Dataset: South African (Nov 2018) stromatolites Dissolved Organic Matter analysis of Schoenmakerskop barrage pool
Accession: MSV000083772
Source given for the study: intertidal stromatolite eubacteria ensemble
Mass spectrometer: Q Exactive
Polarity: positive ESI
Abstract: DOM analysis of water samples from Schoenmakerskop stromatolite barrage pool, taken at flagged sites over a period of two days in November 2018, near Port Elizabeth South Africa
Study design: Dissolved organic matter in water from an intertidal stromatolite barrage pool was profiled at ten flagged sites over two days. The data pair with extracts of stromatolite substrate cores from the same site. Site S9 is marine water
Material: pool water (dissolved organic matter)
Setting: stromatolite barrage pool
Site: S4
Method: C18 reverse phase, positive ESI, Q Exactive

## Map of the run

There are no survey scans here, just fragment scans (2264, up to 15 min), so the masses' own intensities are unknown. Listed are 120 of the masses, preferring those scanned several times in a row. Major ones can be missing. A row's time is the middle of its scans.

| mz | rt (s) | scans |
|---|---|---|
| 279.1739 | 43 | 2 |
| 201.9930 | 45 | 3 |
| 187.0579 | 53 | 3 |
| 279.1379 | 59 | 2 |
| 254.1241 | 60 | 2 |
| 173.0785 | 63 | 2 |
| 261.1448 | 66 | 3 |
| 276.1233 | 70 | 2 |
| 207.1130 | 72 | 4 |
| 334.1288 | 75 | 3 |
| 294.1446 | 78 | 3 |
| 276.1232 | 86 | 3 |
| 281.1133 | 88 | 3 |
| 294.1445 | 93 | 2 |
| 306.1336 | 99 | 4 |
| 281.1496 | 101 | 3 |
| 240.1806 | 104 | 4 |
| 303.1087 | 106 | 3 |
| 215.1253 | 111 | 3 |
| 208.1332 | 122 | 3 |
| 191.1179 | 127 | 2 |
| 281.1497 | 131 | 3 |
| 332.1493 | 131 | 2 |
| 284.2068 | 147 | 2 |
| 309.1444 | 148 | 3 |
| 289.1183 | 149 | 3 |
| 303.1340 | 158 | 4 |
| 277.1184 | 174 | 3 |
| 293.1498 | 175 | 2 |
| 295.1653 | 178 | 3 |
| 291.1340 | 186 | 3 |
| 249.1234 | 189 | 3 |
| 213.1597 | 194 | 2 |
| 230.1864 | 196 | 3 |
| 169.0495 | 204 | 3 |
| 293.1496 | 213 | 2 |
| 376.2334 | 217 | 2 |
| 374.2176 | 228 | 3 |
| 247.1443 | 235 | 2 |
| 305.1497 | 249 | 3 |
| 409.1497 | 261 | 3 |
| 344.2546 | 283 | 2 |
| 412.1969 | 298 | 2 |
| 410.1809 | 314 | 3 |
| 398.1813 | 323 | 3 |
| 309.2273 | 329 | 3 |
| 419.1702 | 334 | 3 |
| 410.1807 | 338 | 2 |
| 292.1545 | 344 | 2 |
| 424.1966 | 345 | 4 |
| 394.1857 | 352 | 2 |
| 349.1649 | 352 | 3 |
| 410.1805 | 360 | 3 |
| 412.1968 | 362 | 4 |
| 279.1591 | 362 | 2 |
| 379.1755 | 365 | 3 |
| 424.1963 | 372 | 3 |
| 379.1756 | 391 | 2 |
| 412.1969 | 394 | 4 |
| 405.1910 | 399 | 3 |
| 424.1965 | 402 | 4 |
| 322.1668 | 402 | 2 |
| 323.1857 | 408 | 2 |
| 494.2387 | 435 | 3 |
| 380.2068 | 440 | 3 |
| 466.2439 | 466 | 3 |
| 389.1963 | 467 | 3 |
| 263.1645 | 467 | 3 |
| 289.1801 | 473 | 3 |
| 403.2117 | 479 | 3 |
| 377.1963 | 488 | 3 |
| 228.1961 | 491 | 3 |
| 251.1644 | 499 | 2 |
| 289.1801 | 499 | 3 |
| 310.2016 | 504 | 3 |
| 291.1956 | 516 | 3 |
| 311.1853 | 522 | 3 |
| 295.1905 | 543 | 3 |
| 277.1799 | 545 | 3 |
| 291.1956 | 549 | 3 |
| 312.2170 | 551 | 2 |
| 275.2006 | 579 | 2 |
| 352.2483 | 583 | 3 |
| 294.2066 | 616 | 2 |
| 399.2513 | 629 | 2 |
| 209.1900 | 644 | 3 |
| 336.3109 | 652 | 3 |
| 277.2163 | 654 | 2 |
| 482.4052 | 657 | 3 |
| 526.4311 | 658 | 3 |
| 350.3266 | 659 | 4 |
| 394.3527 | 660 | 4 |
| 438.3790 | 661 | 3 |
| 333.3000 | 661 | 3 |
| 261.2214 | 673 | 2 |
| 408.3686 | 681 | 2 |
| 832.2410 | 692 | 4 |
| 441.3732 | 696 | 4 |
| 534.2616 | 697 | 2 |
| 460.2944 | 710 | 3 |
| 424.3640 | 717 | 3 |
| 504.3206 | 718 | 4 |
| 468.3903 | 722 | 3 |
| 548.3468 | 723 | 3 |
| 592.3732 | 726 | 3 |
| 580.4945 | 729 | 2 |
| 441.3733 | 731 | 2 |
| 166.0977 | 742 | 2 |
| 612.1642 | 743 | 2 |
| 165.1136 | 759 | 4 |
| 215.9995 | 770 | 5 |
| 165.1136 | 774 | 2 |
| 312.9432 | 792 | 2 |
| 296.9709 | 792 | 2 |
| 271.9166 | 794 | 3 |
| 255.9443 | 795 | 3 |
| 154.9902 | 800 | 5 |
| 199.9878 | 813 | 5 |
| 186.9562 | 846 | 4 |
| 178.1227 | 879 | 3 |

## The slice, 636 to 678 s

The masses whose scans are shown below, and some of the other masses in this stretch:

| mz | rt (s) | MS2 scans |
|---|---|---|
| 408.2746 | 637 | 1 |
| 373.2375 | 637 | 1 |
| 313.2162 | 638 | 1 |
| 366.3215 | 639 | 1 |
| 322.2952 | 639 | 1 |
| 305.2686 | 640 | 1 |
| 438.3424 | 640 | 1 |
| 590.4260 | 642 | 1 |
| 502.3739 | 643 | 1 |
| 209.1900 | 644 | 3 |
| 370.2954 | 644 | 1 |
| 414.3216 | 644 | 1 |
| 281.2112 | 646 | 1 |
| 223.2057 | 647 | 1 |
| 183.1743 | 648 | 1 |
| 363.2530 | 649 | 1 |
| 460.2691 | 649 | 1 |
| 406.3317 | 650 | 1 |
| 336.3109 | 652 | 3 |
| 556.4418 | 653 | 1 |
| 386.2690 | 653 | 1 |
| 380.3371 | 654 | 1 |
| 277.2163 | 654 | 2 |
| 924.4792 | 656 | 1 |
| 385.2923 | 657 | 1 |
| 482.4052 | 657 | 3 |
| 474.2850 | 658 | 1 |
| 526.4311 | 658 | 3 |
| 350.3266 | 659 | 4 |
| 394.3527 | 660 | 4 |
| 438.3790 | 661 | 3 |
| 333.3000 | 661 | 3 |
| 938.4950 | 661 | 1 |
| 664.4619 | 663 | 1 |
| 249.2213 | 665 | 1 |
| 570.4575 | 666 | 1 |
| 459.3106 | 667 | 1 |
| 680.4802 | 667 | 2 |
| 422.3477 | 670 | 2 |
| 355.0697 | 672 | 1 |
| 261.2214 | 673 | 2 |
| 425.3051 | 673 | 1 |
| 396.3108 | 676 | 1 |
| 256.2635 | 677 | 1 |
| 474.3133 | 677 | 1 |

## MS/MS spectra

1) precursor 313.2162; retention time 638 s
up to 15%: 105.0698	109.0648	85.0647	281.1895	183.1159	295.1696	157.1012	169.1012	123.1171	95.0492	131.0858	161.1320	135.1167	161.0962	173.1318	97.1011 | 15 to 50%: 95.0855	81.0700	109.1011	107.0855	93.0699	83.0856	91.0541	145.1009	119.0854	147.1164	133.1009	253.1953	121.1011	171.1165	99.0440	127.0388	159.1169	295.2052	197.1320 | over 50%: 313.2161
The ion is C21H29O2+.
Peak assignments:
- 313.2161 = precursor
- 295.2052 = C21H27O+ loss of H2O
- 281.1895 = C20H25O+ loss of CH4O
- 253.1953 = C19H25+ loss of C2H4O2
- 197.1320 = C15H17+
- 183.1159 = C14H15+
- 173.1318 = C13H17+
- 171.1165 = C13H15+
- 169.1012 = C13H13+
- 161.1320 = C12H17+
- 161.0962 = C11H13O+
- 159.1169 = C12H15+
- 157.1012 = C12H13+
- 147.1164 = C11H15+
- 145.1009 = C11H13+
- 135.1167 = C10H15+
- 133.1009 = C10H13+
- 131.0858 = C10H11+
- 123.1171 = C9H15+
- 119.0854 = C9H11+
- 109.1011 = C8H13+
- 109.0648 = C7H9O+
- 107.0855 = C8H11+
- 105.0698 = C8H9+
- 99.0440 = C5H7O2+
- 97.1011 = C7H13+
- 95.0855 = C7H11+
- 95.0492 = C6H7O+
- 93.0699 = C7H9+
- 91.0541 = C7H7+
- 85.0647 = C5H9O+
- 83.0856 = C6H11+
- 81.0700 = C6H9+

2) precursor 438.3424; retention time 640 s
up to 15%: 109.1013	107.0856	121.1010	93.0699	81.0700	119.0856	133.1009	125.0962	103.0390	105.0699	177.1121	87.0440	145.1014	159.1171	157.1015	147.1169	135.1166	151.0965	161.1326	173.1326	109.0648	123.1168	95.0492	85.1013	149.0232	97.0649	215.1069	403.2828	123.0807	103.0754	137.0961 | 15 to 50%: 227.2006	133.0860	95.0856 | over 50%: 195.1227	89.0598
Likely formula C22H44O7 ([M+NH4]+, ion C22H48NO7+).
Peak assignments:
- 227.2006 = C14H27O2+
- 195.1227 = C8H19O5+
- 177.1121 = C8H17O4+
- 173.1326 = C13H17+
- 161.1326 = C12H17+
- 159.1171 = C12H15+
- 157.1015 = C12H13+
- 151.0965 = C6H15O4+
- 147.1169 = C11H15+
- 145.1014 = C11H13+
- 137.0961 = C9H13O+
- 135.1166 = C10H15+
- 133.1009 = C10H13+
- 133.0860 = C6H13O3+
- 125.0962 = C8H13O+
- 123.1168 = C9H15+
- 123.0807 = C8H11O+
- 119.0856 = C9H11+
- 109.1013 = C8H13+
- 109.0648 = C7H9O+
- 107.0856 = C8H11+
- 105.0699 = C8H9+
- 103.0754 = C5H11O2+
- 103.0390 = C4H7O3+
- 97.0649 = C6H9O+
- 95.0856 = C7H11+
- 95.0492 = C6H7O+
- 93.0699 = C7H9+
- 89.0598 = C4H9O2+
- 87.0440 = C4H7O2+
- 85.1013 = C6H13+
- 81.0700 = C6H9+
Candidates for C22H44O7 [M+NH4]+, with the chance of each:
- 0.44 CCCCCCCCCCCC(=O)OCCOCCOCCOCCOCCO
- 0.56 other

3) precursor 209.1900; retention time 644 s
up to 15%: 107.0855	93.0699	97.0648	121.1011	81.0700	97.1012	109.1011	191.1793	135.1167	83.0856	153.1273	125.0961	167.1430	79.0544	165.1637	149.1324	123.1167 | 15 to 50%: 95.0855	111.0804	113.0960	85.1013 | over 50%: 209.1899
The ion is C14H25O+.
Peak assignments:
- 209.1899 = precursor
- 191.1793 = C14H23+ loss of H2O
- 153.1273 = C10H17O+ loss of C4H8
- 135.1167 = C10H15+ loss of C4H10O
- 125.0961 = C8H13O+ loss of C6H12
- 113.0960 = C7H13O+ loss of C7H12
- 111.0804 = C7H11O+ loss of C7H14
- 109.1011 = C8H13+
- 107.0855 = C8H11+
- 97.1012 = C7H13+
- 97.0648 = C6H9O+
- 95.0855 = C7H11+
- 93.0699 = C7H9+
- 85.1013 = C6H13+
- 83.0856 = C6H11+
- 81.0700 = C6H9+

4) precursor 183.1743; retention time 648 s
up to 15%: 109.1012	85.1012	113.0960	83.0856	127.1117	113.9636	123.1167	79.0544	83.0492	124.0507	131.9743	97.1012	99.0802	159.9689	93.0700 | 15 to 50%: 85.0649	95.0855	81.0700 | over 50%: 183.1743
Likely formula C12H22O ([M+H]+, ion C12H23O+).
Peak assignments:
- 183.1743 = precursor
- 127.1117 = C8H15O+ loss of C4H8
- 123.1167 = C9H15+ loss of C3H8O
- 113.0960 = C7H13O+ loss of C5H10
- 109.1012 = C8H13+ loss of C4H10O
- 97.1012 = C7H13+ loss of C5H10O
- 95.0855 = C7H11+ loss of C5H12O
- 85.1012 = C6H13+ loss of C6H10O
- 85.0649 = C5H9O+ loss of C7H14
- 83.0856 = C6H11+
- 83.0492 = C5H7O+
- 81.0700 = C6H9+
- 79.0544 = C6H7+
Candidates for C12H22O [M+H]+, with the chance of each:
- 0.18 2-methylundec-2-en-4-one, CCCCCCCC(=O)C=C(C)C
- 0.04 3-methylundec-2-en-4-one, CC=C(C)C(=O)CCCCCCC
- 0.78 other

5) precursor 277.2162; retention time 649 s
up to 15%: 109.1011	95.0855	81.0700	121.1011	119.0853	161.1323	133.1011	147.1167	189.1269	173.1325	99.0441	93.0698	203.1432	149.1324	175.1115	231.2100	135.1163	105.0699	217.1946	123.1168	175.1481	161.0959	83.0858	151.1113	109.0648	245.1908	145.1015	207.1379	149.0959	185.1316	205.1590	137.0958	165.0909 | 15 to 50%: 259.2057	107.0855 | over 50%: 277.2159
The ion is C18H29O2+.
Peak assignments:
- 277.2159 = precursor
- 259.2057 = C18H27O+ loss of H2O
- 245.1908 = C17H25O+ loss of CH4O
- 231.2100 = C17H27+ loss of CH2O2
- 217.1946 = C16H25+ loss of C2H4O2
- 207.1379 = C13H19O2+ loss of C5H10
- 205.1590 = C14H21O+ loss of C4H8O
- 203.1432 = C14H19O+ loss of C4H10O
- 189.1269 = C13H17O+ loss of C5H12O
- 175.1481 = C13H19+
- 175.1115 = C12H15O+
- 173.1325 = C13H17+
- 165.0909 = C10H13O2+
- 161.1323 = C12H17+
- 161.0959 = C11H13O+
- 151.1113 = C10H15O+
- 149.1324 = C11H17+
- 149.0959 = C10H13O+
- 147.1167 = C11H15+
- 145.1015 = C11H13+
- 137.0958 = C9H13O+
- 135.1163 = C10H15+
- 133.1011 = C10H13+
- 123.1168 = C9H15+
- 119.0853 = C9H11+
- 109.1011 = C8H13+
- 109.0648 = C7H9O+
- 107.0855 = C8H11+
- 105.0699 = C8H9+
- 99.0441 = C5H7O2+
- 95.0855 = C7H11+
- 93.0698 = C7H9+
- 83.0858 = C6H11+
- 81.0700 = C6H9+

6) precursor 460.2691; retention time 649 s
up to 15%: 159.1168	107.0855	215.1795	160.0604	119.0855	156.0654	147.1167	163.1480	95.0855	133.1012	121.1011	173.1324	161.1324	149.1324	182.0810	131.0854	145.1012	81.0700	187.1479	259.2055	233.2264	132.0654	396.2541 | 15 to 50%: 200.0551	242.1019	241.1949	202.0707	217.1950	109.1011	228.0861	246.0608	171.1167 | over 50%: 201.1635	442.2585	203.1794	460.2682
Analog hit: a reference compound | CC=C(C)C1C=CC2CC(C)CC(C)C2C1C(O)=C1C(=O)NC(CC(C)(O)C(=O)O)C1=O | [M+H]+ | delta +14.0157 | +CH2. Formula C26H37NO6, [M+H]+. The scaffold is a hypothesis.
Peak assignments:
- 460.2682 = precursor
- 442.2585 = C26H36NO5+ loss of H2O
- 396.2541 = C25H34NO3+ loss of CH2O2 + H2O
- 259.2055 = C18H27O+
- 242.1019 = C11H16NO5+
- 241.1949 = C18H25+
- 233.2264 = C17H29+
- 228.0861 = C10H14NO5+
- 217.1950 = C16H25+
- 215.1795 = C16H23+
- 203.1794 = C15H23+
- 202.0707 = C8H12NO5+
- 201.1635 = C15H21+
- 200.0551 = C8H10NO5+
- 187.1479 = C14H19+
- 171.1167 = C13H15+
- 163.1480 = C12H19+
- 161.1324 = C12H17+
- 160.0604 = C6H10NO4+
- 159.1168 = C12H15+
- 156.0654 = C7H10NO3+
- 149.1324 = C11H17+
- 147.1167 = C11H15+
- 145.1012 = C11H13+
- 133.1012 = C10H13+
- 119.0855 = C9H11+
- 109.1011 = C8H13+
- 107.0855 = C8H11+
- 95.0855 = C7H11+

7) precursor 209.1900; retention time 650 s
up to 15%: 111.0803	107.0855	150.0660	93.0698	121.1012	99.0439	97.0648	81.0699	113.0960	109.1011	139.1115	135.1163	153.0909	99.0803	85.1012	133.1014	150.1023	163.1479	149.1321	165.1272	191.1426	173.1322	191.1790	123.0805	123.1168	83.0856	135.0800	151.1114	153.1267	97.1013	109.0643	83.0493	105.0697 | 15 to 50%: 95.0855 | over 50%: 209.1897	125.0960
The ion is C14H25O+.
Peak assignments:
- 209.1897 = precursor
- 191.1790 = C14H23+ loss of H2O
- 165.1272 = C11H17O+ loss of C3H8
- 163.1479 = C12H19+ loss of C2H6O
- 153.1267 = C10H17O+ loss of C4H8
- 151.1114 = C10H15O+ loss of C4H10
- 149.1321 = C11H17+ loss of C3H8O
- 139.1115 = C9H15O+ loss of C5H10
- 135.1163 = C10H15+ loss of C4H10O
- 125.0960 = C8H13O+ loss of C6H12
- 123.1168 = C9H15+ loss of C5H10O
- 123.0805 = C8H11O+ loss of C6H14
- 113.0960 = C7H13O+ loss of C7H12
- 111.0803 = C7H11O+ loss of C7H14
- 109.1011 = C8H13+
- 109.0643 = C7H9O+
- 107.0855 = C8H11+
- 105.0697 = C8H9+
- 99.0803 = C6H11O+
- 97.1013 = C7H13+
- 97.0648 = C6H9O+
- 95.0855 = C7H11+
- 93.0698 = C7H9+
- 85.1012 = C6H13+
- 83.0856 = C6H11+
- 83.0493 = C5H7O+
- 81.0699 = C6H9+

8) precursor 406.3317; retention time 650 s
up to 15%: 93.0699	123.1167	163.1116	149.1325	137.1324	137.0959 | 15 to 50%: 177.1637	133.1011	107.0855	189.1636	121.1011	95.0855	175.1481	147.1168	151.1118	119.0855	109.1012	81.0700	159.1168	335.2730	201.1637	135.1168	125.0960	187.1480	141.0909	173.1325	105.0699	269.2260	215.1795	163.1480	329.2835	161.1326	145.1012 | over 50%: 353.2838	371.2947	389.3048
The ion is C25H44NO3+.
Peak assignments:
- 389.3048 = C25H41O3+ loss of NH3
- 371.2947 = C25H39O2+ loss of H2O + NH3
- 353.2838 = C25H37O+ loss of 2 H2O + NH3
- 335.2730 = C25H35+
- 329.2835 = C23H37O+ loss of C2H7NO2
- 215.1795 = C16H23+
- 201.1637 = C15H21+
- 189.1636 = C14H21+
- 187.1480 = C14H19+
- 177.1637 = C13H21+
- 175.1481 = C13H19+
- 173.1325 = C13H17+
- 163.1480 = C12H19+
- 163.1116 = C11H15O+
- 161.1326 = C12H17+
- 159.1168 = C12H15+
- 151.1118 = C10H15O+
- 149.1325 = C11H17+
- 147.1168 = C11H15+
- 145.1012 = C11H13+
- 141.0909 = C8H13O2+
- 137.1324 = C10H17+
- 137.0959 = C9H13O+
- 135.1168 = C10H15+
- 133.1011 = C10H13+
- 125.0960 = C8H13O+
- 123.1167 = C9H15+
- 119.0855 = C9H11+
- 109.1012 = C8H13+
- 107.0855 = C8H11+
- 105.0699 = C8H9+
- 95.0855 = C7H11+
- 93.0699 = C7H9+
- 81.0700 = C6H9+

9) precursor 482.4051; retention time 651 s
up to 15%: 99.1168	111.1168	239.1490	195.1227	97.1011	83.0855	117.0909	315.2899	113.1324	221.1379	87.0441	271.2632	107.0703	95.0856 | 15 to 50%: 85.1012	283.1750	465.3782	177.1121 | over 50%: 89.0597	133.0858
Likely formula C25H52O7 ([M+NH4]+, ion C25H56NO7+).
Peak assignments:
- 465.3782 = C25H53O7+ loss of NH3
- 283.1750 = C12H27O7+
- 239.1490 = C10H23O6+
- 195.1227 = C8H19O5+
- 111.1168 = C8H15+
- 99.1168 = C7H15+
- 85.1012 = C6H13+

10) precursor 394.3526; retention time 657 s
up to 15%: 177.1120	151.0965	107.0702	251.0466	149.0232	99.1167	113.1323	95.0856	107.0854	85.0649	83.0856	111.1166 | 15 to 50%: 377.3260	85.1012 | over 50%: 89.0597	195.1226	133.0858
Likely formula C21H44O5 ([M+NH4]+, ion C21H48NO5+).
Peak assignments:
- 377.3260 = C21H45O5+ loss of NH3
- 195.1226 = C8H19O5+
- 151.0965 = C6H15O4+
- 107.0702 = C4H11O3+
- 85.1012 = C6H13+
Candidates for C21H44O5 [M+NH4]+, with the chance of each:
- 0.13 2-[2-[2-(2-tridecoxyethoxy)ethoxy]ethoxy]ethanol, CCCCCCCCCCCCCOCCOCCOCCOCCO
- 0.06 2-[2-[2-(2-tridecan-7-yloxyethoxy)ethoxy]ethoxy]ethanol, CCCCCCC(CCCCCC)OCCOCCOCCOCCO
- 0.04 CCCCCCCCCCCC(C)OCCOCCOCCOCCO (in silico)
- 0.77 other

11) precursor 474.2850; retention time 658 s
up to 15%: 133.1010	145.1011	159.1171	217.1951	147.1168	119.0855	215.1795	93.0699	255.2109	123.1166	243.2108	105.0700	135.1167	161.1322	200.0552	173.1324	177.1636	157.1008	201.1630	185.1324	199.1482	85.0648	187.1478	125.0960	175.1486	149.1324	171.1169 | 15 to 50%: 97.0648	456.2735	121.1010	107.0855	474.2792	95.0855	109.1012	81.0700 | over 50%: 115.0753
The ion is C27H40NO6+.
Peak assignments:
- 474.2792 = precursor
- 456.2735 = C27H38NO5+ loss of H2O
- 255.2109 = C19H27+
- 243.2108 = C18H27+
- 217.1951 = C16H25+
- 215.1795 = C16H23+
- 201.1630 = C15H21+
- 200.0552 = C8H10NO5+
- 199.1482 = C15H19+
- 187.1478 = C14H19+
- 185.1324 = C14H17+
- 177.1636 = C13H21+
- 175.1486 = C13H19+
- 173.1324 = C13H17+
- 171.1169 = C13H15+
- 161.1322 = C12H17+
- 159.1171 = C12H15+
- 157.1008 = C12H13+
- 149.1324 = C11H17+
- 147.1168 = C11H15+
- 145.1011 = C11H13+
- 135.1167 = C10H15+
- 133.1010 = C10H13+
- 125.0960 = C8H13O+
- 123.1166 = C9H15+
- 119.0855 = C9H11+
- 115.0753 = C6H11O2+
- 109.1012 = C8H13+
- 107.0855 = C8H11+
- 105.0700 = C8H9+
- 97.0648 = C6H9O+
- 95.0855 = C7H11+
- 93.0699 = C7H9+
- 85.0648 = C5H9O+
- 81.0700 = C6H9+

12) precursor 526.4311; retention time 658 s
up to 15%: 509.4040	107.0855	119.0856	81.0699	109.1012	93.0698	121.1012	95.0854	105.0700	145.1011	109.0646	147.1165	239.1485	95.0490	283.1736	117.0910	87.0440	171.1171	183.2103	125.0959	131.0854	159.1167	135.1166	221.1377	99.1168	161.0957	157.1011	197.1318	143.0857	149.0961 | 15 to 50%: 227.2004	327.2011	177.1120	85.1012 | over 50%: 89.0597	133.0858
Likely formula C27H56O8 ([M+NH4]+, ion C27H60NO8+).
Peak assignments:
- 509.4040 = C27H57O8+ loss of NH3
- 327.2011 = C14H31O8+
- 239.1485 = C10H23O6+
- 227.2004 = C14H27O2+
- 171.1171 = C13H15+
- 147.1165 = C11H15+
- 145.1011 = C11H13+
- 119.0856 = C9H11+
- 117.0910 = C6H13O2+
- 109.1012 = C8H13+
- 109.0646 = C7H9O+
- 107.0855 = C8H11+
- 105.0700 = C8H9+
- 95.0854 = C7H11+
- 95.0490 = C6H7O+
- 93.0698 = C7H9+
- 87.0440 = C4H7O2+
- 85.1012 = C6H13+
- 81.0699 = C6H9+
Candidates for C27H56O8 [M+NH4]+, with the chance of each:
- 0.45 CCCCCCCCCCCCCOCCOCCOCCOCCOCCOCCOCCO
- 0.06 CC(C)CCCCCCCCCCOCCOCCOCCOCCOCCOCCOCCO
- 0.49 other

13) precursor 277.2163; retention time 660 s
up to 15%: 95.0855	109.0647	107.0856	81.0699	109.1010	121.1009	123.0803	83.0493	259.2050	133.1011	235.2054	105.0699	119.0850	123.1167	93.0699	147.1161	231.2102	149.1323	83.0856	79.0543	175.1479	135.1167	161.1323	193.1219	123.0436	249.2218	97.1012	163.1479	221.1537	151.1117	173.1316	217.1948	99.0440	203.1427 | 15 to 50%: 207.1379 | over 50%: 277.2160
The ion is C18H29O2+.
Peak assignments:
- 277.2160 = precursor
- 259.2050 = C18H27O+ loss of H2O
- 249.2218 = C17H29O+ loss of CO
- 235.2054 = C16H27O+ loss of C2H2O
- 231.2102 = C17H27+ loss of CH2O2
- 221.1537 = C14H21O2+ loss of C4H8
- 217.1948 = C16H25+ loss of C2H4O2
- 207.1379 = C13H19O2+ loss of C5H10
- 203.1427 = C14H19O+ loss of C4H10O
- 193.1219 = C12H17O2+ loss of C6H12
- 175.1479 = C13H19+
- 173.1316 = C13H17+
- 163.1479 = C12H19+
- 161.1323 = C12H17+
- 151.1117 = C10H15O+
- 149.1323 = C11H17+
- 147.1161 = C11H15+
- 135.1167 = C10H15+
- 133.1011 = C10H13+
- 123.1167 = C9H15+
- 123.0803 = C8H11O+
- 123.0436 = C7H7O2+
- 119.0850 = C9H11+
- 109.1010 = C8H13+
- 109.0647 = C7H9O+
- 107.0856 = C8H11+
- 105.0699 = C8H9+
- 99.0440 = C5H7O2+
- 97.1012 = C7H13+
- 95.0855 = C7H11+
- 93.0699 = C7H9+
- 83.0856 = C6H11+
- 83.0493 = C5H7O+
- 81.0699 = C6H9+
- 79.0543 = C6H7+

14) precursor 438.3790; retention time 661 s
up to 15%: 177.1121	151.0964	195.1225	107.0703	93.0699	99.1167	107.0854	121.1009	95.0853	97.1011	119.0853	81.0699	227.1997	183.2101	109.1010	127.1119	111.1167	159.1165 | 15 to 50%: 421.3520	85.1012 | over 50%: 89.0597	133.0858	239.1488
Likely formula C23H48O6 ([M+NH4]+, ion C23H52NO6+). Class: Organooxygen compounds.
Peak assignments:
- 421.3520 = C23H49O6+ loss of NH3
- 239.1488 = C10H23O6+
- 195.1225 = C8H19O5+
- 151.0964 = C6H15O4+
- 85.1012 = C6H13+

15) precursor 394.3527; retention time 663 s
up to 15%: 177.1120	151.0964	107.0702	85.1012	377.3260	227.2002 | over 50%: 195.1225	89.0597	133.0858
Likely formula C21H44O5 ([M+NH4]+, ion C21H48NO5+).
Peak assignments:
- 377.3260 = C21H45O5+ loss of NH3
- 195.1225 = C8H19O5+
- 151.0964 = C6H15O4+
- 107.0702 = C4H11O3+
- 85.1012 = C6H13+
Candidates for C21H44O5 [M+NH4]+, with the chance of each:
- 0.13 2-[2-[2-(2-tridecoxyethoxy)ethoxy]ethoxy]ethanol, CCCCCCCCCCCCCOCCOCCOCCOCCO
- 0.06 2-[2-[2-(2-tridecan-7-yloxyethoxy)ethoxy]ethoxy]ethanol, CCCCCCC(CCCCCC)OCCOCCOCCOCCO
- 0.04 CCCCCCCCCCCC(C)OCCOCCOCCOCCO (in silico)
- 0.77 other

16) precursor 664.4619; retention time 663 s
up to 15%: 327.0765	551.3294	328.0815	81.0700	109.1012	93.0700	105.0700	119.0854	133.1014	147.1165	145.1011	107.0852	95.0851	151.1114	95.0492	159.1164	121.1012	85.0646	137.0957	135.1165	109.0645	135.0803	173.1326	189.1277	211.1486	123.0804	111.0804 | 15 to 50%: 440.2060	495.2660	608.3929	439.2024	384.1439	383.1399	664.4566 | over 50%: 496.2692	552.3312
Best ion formula, uncertain: C32H67NNaO11+. Another ion of the same compound would help confirm this.

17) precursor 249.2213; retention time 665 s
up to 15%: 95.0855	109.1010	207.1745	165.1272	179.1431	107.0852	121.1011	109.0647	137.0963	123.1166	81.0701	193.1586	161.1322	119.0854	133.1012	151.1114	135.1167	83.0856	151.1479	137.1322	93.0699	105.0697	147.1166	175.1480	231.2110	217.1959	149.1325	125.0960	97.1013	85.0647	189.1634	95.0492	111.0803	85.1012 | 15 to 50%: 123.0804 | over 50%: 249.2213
Likely formula C17H28O ([M+H]+, ion C17H29O+).
Peak assignments:
- 249.2213 = precursor
- 231.2110 = C17H27+ loss of H2O
- 217.1959 = C16H25+ loss of CH4O
- 207.1745 = C14H23O+ loss of C3H6
- 193.1586 = C13H21O+ loss of C4H8
- 189.1634 = C14H21+ loss of C3H8O
- 179.1431 = C12H19O+ loss of C5H10
- 175.1480 = C13H19+ loss of C4H10O
- 165.1272 = C11H17O+ loss of C6H12
- 161.1322 = C12H17+ loss of C5H12O
- 151.1479 = C11H19+ loss of C6H10O
- 151.1114 = C10H15O+ loss of C7H14
- 149.1325 = C11H17+
- 147.1166 = C11H15+
- 137.1322 = C10H17+
- 137.0963 = C9H13O+
- 135.1167 = C10H15+
- 133.1012 = C10H13+
- 125.0960 = C8H13O+
- 123.1166 = C9H15+
- 123.0804 = C8H11O+
- 119.0854 = C9H11+
- 111.0803 = C7H11O+
- 109.1010 = C8H13+
- 109.0647 = C7H9O+
- 107.0852 = C8H11+
- 105.0697 = C8H9+
- 97.1013 = C7H13+
- 95.0855 = C7H11+
- 95.0492 = C6H7O+
- 93.0699 = C7H9+
- 85.1012 = C6H13+
- 85.0647 = C5H9O+
- 83.0856 = C6H11+
- 81.0701 = C6H9+

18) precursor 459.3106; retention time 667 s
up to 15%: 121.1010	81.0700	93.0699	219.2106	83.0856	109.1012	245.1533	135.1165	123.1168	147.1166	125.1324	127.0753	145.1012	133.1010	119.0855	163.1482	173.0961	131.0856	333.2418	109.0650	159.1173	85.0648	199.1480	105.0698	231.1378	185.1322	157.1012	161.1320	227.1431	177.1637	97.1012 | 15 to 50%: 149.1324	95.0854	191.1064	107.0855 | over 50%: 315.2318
The ion is C28H43O5+. Class: Prenol lipids.
Peak assignments:
- 333.2418 = C21H33O3+
- 315.2318 = C21H31O2+
- 245.1533 = C16H21O2+
- 231.1378 = C15H19O2+
- 227.1431 = C16H19O+
- 219.2106 = C16H27+
- 199.1480 = C15H19+
- 191.1064 = C12H15O2+
- 185.1322 = C14H17+
- 177.1637 = C13H21+
- 173.0961 = C12H13O+
- 163.1482 = C12H19+
- 161.1320 = C12H17+
- 159.1173 = C12H15+
- 157.1012 = C12H13+
- 149.1324 = C11H17+
- 147.1166 = C11H15+
- 145.1012 = C11H13+
- 135.1165 = C10H15+
- 133.1010 = C10H13+
- 131.0856 = C10H11+
- 127.0753 = C7H11O2+
- 125.1324 = C9H17+
- 123.1168 = C9H15+
- 119.0855 = C9H11+
- 109.1012 = C8H13+
- 109.0650 = C7H9O+
- 107.0855 = C8H11+
- 105.0698 = C8H9+
- 97.1012 = C7H13+
- 95.0854 = C7H11+
- 93.0699 = C7H9+
- 85.0648 = C5H9O+
- 83.0856 = C6H11+
- 81.0700 = C6H9+

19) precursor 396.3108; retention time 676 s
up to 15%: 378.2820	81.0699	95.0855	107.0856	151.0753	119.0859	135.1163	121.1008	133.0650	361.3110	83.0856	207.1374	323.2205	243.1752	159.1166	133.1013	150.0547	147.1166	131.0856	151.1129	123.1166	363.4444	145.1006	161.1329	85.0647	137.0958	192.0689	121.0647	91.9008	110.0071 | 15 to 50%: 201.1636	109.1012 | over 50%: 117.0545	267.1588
Likely formula C23H38O4 ([M+NH4]+, ion C23H42NO4+).
Peak assignments:
- 323.2205 = C19H31O4+ loss of C4H11N
- 267.1588 = C15H23O4+
- 207.1374 = C13H19O2+
- 201.1636 = C15H21+
- 161.1329 = C12H17+
- 159.1166 = C12H15+
- 151.0753 = C9H11O2+
- 150.0547 = C8H8NO2+
- 147.1166 = C11H15+
- 145.1006 = C11H13+
- 137.0958 = C9H13O+
- 135.1163 = C10H15+
- 133.1013 = C10H13+
- 133.0650 = C9H9O+
- 131.0856 = C10H11+
- 123.1166 = C9H15+
- 121.0647 = C8H9O+
- 119.0859 = C9H11+
- 117.0545 = C5H9O3+
- 109.1012 = C8H13+
- 107.0856 = C8H11+
- 95.0855 = C7H11+
- 85.0647 = C5H9O+
- 83.0856 = C6H11+
- 81.0699 = C6H9+

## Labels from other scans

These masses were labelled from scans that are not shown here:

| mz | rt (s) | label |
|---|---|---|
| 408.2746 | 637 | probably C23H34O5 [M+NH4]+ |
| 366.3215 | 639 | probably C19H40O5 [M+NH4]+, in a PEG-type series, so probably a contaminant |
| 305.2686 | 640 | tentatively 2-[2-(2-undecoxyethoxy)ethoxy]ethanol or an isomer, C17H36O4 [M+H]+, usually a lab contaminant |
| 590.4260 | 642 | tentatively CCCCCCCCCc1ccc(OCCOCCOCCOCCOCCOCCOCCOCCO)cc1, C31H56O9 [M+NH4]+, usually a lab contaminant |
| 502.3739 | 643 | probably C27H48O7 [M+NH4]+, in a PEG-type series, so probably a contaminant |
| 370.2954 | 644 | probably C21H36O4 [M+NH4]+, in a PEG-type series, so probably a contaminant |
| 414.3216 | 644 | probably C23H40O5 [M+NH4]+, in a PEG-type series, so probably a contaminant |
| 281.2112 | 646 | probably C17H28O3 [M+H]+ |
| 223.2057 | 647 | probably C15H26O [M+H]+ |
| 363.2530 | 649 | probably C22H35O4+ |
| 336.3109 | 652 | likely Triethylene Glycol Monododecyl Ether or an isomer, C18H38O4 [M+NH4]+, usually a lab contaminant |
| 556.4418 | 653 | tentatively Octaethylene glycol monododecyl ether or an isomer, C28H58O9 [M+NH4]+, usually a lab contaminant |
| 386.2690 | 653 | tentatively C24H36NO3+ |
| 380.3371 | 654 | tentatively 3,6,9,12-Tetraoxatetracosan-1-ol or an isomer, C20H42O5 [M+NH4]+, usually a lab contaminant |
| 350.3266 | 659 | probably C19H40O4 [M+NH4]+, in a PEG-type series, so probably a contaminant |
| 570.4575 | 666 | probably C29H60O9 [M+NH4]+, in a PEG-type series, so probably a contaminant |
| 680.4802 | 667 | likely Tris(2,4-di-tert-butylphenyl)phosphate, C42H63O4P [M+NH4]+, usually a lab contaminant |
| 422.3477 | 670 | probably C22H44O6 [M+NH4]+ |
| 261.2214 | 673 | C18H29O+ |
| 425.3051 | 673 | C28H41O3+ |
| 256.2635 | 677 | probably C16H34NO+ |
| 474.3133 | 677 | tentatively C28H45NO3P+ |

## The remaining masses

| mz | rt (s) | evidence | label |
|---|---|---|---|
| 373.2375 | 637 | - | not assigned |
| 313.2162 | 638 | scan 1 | C21H29O2+ |
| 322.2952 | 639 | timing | probably [M+NH4]+ of the molecule that gives 305.2686 (tentatively 2-[2-(2-undecoxyethoxy)ethoxy]ethanol or an isomer), usually a lab contaminant |
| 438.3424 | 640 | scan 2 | probably C22H44O7 [M+NH4]+ |
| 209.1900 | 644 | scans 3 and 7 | C14H25O+ |
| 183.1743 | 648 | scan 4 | probably C12H22O [M+H]+ |
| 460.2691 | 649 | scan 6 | probably C26H37NO6 [M+H]+ |
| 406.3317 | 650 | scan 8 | C25H44NO3+ |
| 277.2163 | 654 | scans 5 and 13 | C18H29O2+ |
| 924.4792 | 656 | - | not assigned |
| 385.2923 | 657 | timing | probably [M+Na]+ of the molecule that gives 380.3371 (tentatively 3,6,9,12-Tetraoxatetracosan-1-ol or an isomer), usually a lab contaminant |
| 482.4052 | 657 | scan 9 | probably C25H52O7 [M+NH4]+, in a PEG-type series, so probably a contaminant |
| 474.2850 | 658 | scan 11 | C27H40NO6+ |
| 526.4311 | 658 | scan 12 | probably C27H56O8 [M+NH4]+, in a PEG-type series, so probably a contaminant |
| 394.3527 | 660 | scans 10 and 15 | probably C21H44O5 [M+NH4]+, in a PEG-type series, so probably a contaminant |
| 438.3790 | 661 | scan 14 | probably C23H48O6 [M+NH4]+, in a PEG-type series, so probably a contaminant |
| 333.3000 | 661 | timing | probably [M+H]+ of the molecule that gives 350.3266 (C19H40O4), in a PEG-type series, so probably a contaminant |
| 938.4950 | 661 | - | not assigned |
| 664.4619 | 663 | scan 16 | tentatively C32H67NNaO11+ |
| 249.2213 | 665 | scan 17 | probably C17H28O [M+H]+ |
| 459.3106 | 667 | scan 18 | C28H43O5+ |
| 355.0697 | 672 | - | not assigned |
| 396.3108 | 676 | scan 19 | probably C23H38O4 [M+NH4]+ |

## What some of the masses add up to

- At 640 s, 2 masses probably come from one molecule, tentatively 2-[2-(2-undecoxyethoxy)ethoxy]ethanol or an isomer (C17H36O4), usually a lab contaminant: 305.2686 [M+H]+ and 322.2952 [M+NH4]+.
- At 654 s, 2 masses probably come from one molecule, tentatively 3,6,9,12-Tetraoxatetracosan-1-ol or an isomer (C20H42O5), usually a lab contaminant: 380.3371 [M+NH4]+ and 385.2923 [M+Na]+.
- At 659 s, 2 masses probably come from one molecule, C19H40O4, in a PEG-type series, so probably a contaminant: 350.3266 [M+NH4]+ and 333.3000 [M+H]+.